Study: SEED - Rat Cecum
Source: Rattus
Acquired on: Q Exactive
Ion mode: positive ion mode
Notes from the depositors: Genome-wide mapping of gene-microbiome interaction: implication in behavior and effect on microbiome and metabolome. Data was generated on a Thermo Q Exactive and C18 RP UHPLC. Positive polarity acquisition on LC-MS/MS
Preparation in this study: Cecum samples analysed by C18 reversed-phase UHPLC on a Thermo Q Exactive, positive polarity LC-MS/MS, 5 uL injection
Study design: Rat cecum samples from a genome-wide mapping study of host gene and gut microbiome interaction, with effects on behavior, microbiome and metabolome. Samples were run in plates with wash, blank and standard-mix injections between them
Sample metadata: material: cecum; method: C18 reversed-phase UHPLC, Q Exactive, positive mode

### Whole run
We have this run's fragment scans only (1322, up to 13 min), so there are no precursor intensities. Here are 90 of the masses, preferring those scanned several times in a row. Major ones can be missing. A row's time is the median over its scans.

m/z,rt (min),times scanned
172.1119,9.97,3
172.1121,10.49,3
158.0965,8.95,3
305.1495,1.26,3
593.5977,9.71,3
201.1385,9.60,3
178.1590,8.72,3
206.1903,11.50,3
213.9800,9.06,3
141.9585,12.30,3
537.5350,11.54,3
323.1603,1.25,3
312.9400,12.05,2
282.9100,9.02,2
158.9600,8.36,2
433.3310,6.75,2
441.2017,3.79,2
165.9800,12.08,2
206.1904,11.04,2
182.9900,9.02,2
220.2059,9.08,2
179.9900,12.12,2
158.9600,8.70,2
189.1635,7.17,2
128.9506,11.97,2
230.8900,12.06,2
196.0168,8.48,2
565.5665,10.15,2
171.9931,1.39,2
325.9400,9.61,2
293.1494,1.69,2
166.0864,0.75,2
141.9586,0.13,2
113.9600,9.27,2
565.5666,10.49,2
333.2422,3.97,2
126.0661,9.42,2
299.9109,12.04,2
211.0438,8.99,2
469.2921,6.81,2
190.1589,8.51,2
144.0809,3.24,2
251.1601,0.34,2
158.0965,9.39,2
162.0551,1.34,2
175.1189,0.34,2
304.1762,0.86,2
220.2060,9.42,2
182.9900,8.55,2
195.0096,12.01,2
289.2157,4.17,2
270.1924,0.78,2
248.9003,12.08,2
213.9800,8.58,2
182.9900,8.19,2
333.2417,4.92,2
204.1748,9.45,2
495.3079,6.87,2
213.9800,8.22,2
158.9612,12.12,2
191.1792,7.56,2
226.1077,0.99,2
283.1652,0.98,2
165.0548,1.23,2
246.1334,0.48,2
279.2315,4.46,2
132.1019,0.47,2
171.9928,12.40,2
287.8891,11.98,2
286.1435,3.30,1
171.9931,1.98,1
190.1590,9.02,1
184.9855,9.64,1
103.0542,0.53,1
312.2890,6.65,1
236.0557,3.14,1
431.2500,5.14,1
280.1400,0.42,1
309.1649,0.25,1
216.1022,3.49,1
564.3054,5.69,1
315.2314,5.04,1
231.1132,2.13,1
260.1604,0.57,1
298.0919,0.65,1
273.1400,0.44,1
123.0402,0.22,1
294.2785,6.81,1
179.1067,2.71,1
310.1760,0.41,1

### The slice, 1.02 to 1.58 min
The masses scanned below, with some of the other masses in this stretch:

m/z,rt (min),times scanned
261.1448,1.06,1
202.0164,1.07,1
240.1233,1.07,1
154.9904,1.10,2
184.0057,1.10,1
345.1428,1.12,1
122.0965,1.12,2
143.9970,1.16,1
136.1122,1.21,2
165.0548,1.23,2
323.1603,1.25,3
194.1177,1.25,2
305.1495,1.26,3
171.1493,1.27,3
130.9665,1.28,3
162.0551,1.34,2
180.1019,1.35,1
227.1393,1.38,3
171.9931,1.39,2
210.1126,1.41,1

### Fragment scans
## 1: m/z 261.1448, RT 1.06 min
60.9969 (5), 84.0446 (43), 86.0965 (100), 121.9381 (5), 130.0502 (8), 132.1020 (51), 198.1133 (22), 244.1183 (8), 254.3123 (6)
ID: [M+H]+ of gamma-Glutamylleucine (C11H20N2O5); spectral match. N(C(=O)CCC(N)C(=O)O)C(CC(C)C)C(=O)O A positional isomer or stereoisomer could give the same spectrum.
Assigned peaks: 84.0446: C4H6NO+; 86.0965: C5H12N+; 130.0502: C5H8NO3+; 132.1020: C6H14NO2+; 198.1133: C10H16NO3+ (loss of CH5NO2); 244.1183: C11H18NO5+ (loss of NH3)

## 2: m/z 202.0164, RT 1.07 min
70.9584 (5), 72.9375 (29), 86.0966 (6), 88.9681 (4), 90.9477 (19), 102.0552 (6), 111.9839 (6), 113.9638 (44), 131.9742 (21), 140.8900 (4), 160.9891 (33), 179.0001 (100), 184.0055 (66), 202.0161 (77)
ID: Probably not a sample metabolite as such: iron adduct ion, FeC6H12NO3+.

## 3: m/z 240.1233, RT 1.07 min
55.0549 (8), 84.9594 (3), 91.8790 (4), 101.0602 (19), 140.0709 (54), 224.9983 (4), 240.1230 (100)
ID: Composition C12H18NO4+; not identified further.
Assigned peaks: 55.0549: C4H7+; 101.0602: C5H9O2+; 140.0709: C7H10NO2+; 240.1230: C12H18NO4+ (precursor)
Candidates for C12H17NO4 [M+H]+, with the chance of each: CCc1c(O)c(=O)ccn1CCCCC(=O)O (in silico) 17%; other 83%

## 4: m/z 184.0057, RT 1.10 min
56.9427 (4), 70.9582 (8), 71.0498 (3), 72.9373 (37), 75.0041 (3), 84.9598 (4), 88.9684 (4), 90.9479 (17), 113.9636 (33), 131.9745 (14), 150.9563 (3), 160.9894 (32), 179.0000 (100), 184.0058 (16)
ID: Reads as inorganic or metal-containing ion.

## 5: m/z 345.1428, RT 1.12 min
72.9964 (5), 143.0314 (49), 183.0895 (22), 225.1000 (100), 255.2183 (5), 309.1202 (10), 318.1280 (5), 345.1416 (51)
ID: Likely formula C16H22N2O5 ([M+Na]+, ion C16H22N2NaO5+).
Assigned peaks: 143.0314: C4H8NaO4+; 183.0895: C10H12N2Na+; 225.1000: C12H14N2NaO+; 345.1416: C16H22N2NaO5+ (precursor)
Candidates for C16H22N2O5 [M+Na]+, with the chance of each: O=CC(NCCc1c[nH]c2ccccc12)C(O)C(O)C(O)CO (in silico) 14%; other 86%

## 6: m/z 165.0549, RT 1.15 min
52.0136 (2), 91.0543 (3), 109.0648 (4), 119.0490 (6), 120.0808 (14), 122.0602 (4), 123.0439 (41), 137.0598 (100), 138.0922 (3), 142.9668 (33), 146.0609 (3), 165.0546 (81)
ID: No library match. No confident formula. Mass differences fit CO to 137.0598, C2H2O to 123.0439. Low-mass fragments fit 137.0598 C8H9O2+, 123.0439 C7H7O2+.

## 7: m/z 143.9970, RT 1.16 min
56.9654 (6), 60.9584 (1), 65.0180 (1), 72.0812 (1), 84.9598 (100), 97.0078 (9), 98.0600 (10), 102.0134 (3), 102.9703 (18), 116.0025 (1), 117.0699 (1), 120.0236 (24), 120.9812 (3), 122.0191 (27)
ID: Reads as inorganic or metal-containing ion. A better scan would help confirm this.

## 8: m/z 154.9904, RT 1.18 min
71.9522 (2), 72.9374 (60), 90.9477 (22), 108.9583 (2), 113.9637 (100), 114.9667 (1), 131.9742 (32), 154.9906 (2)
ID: Reads as inorganic or metal-containing ion.

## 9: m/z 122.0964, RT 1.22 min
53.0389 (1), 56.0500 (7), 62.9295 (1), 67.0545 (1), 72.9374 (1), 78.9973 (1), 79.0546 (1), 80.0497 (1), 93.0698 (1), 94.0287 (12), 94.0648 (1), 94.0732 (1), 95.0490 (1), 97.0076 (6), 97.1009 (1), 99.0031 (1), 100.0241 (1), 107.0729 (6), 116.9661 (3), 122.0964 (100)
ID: Ion formula probably C8H12N+.

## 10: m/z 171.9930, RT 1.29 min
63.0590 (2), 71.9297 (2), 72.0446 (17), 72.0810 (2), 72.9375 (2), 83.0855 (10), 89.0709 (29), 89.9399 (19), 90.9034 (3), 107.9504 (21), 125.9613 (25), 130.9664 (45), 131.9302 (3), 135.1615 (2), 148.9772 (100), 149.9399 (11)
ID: Reads as inorganic or metal-containing ion.

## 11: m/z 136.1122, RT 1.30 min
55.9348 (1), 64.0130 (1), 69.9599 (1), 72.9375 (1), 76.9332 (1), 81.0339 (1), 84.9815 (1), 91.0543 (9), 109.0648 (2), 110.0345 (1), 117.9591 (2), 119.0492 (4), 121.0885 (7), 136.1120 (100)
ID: Composition C9H14N+; not identified further.

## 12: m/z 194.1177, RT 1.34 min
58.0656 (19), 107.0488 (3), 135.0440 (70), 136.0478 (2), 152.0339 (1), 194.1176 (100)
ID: Tentatively (4-carboxyphenyl)methyl-trimethylazanium, C[N+](C)(C)Cc1ccc(C(=O)O)cc1 (C11H16NO2, [M]+).
Assigned peaks: 58.0656: C3H8N+; 107.0488: C7H7O+ (loss of C4H9NO); 135.0440: C8H7O2+ (loss of C3H9N); 194.1176: C11H16NO2+ (precursor)
Candidates for C11H16NO2 [M]+, with the chance of each: (4-carboxyphenyl)methyl-trimethylazanium, C[N+](C)(C)Cc1ccc(C(=O)O)cc1 58%; (3-carboxyphenyl)methyl-trimethylazanium, C[N+](C)(C)Cc1cccc(C(=O)O)c1 6%; other 36%

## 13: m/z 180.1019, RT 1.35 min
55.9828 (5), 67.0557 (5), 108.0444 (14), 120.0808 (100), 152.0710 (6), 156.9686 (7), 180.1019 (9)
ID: Likely formula C10H13NO2 ([M+H]+, ion C10H14NO2+).
Assigned peaks: 108.0444: C6H6NO+ (loss of C4H8O); 120.0808: C8H10N+ (loss of C2H4O2); 152.0710: C8H10NO2+ (loss of C2H4); 180.1019: C10H14NO2+ (precursor)
Candidates for C10H13NO2 [M+H]+, with the chance of each: N-[4-(2-hydroxyethyl)phenyl]acetamide, CC(=O)Nc1ccc(CCO)cc1 6%; Methyl l-phenylalaninate, COC(=O)C(N)Cc1ccccc1 4%; other 90%

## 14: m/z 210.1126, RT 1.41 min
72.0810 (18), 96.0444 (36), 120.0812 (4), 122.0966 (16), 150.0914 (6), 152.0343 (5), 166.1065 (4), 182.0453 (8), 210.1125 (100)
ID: Composition C11H16NO3+; not identified further.
Assigned peaks: 72.0810: C4H10N+; 96.0444: C5H6NO+; 120.0812: C8H10N+ (loss of C3H6O3); 122.0966: C8H12N+ (loss of C3H4O3); 150.0914: C9H12NO+ (loss of C2H4O2); 152.0343: C7H6NO3+ (loss of C4H10); 210.1125: C11H16NO3+ (precursor)

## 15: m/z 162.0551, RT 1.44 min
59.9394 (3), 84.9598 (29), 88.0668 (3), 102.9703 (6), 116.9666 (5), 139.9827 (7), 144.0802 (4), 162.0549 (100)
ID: Composition C9H8NO2+; not identified further. A better scan would help confirm this.

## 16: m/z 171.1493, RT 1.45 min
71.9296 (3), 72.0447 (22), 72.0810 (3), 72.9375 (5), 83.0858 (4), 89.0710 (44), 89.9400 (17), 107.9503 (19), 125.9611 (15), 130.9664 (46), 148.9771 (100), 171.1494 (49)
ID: Ion formula probably C9H19N2O+. Much of the strong signal is not assigned to this ion.

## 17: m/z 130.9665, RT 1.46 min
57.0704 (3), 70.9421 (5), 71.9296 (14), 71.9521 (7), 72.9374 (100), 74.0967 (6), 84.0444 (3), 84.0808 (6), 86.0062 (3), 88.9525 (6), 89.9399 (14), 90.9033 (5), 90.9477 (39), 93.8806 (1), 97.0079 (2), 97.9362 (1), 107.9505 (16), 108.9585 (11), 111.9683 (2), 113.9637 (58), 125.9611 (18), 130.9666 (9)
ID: Reads as inorganic or metal-containing ion.

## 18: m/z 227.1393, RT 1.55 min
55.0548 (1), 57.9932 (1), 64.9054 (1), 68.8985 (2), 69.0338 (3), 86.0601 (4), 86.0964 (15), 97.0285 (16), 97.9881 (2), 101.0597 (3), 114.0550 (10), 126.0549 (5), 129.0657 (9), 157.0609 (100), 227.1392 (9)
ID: Tentatively pentobarbital, CCCC(C)C1(CC)C(=O)NC(=O)NC1=O (C11H18N2O3, [M+H]+).
Assigned peaks: 86.0964: C5H12N+; 97.0285: C5H5O2+; 114.0550: C5H8NO2+; 126.0549: C6H8NO2+; 129.0657: C5H9N2O2+ (loss of C6H10O); 157.0609: C6H9N2O3+ (loss of C5H10); 227.1392: C11H19N2O3+ (precursor)
Candidates for C11H18N2O3 [M+H]+, with the chance of each: pentobarbital, CCCC(C)C1(CC)C(=O)NC(=O)NC1=O 62%; Amobarbital, CCC1(CCC(C)C)C(=O)N=C(O)NC1=O 14%; 5-ethyl-5-pentan-3-yl-1,3-diazinane-2,4,6-trione, CCC(CC)C1(CC)C(=O)NC(=O)NC1=O 8%; other 16%

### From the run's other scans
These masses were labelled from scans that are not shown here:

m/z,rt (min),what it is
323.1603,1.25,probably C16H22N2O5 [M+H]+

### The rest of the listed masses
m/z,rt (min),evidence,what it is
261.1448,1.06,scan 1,"putatively gamma-Glutamylleucine or an isomer, C11H20N2O5 [M+H]+"
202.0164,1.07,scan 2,probably an iron adduct ion
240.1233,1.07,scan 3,C12H18NO4+
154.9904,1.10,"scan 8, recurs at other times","probably an inorganic or metal-containing ion (perhaps background, or a peak's tail)"
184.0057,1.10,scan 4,probably an inorganic or metal-containing ion
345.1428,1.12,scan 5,probably C16H22N2O5 [M+Na]+
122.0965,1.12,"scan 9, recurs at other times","tentatively C8H12N+ (perhaps background, or a peak's tail)"
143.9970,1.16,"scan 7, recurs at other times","probably an inorganic or metal-containing ion (perhaps background, or a peak's tail)"
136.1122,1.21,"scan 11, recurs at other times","probably C9H14N+ (perhaps background, or a peak's tail)"
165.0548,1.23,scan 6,unknown
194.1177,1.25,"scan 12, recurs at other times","tentatively (4-carboxyphenyl)methyl-trimethylazanium, C11H16NO2 [M]+, usually a lab contaminant (perhaps background, or a peak's tail)"
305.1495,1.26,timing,probably [M+H-H2O]+ of the molecule that gives 323.1603 (C16H22N2O5)
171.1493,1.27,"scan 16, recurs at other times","tentatively C9H19N2O+ (the spectrum may be mixed) (perhaps background, or a peak's tail)"
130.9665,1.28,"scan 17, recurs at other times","probably an inorganic or metal-containing ion (perhaps background, or a peak's tail)"
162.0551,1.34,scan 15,probably C9H8NO2+
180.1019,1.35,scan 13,probably C10H13NO2 [M+H]+
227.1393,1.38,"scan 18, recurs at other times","tentatively pentobarbital, C11H18N2O3 [M+H]+ (perhaps background, or a peak's tail)"
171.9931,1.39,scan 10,probably an inorganic or metal-containing ion
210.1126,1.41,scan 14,C11H16NO3+

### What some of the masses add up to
- At 1.25 min, 2 masses probably come from one molecule, C16H22N2O5: 323.1603 [M+H]+ and 305.1495 [M+H-H2O]+.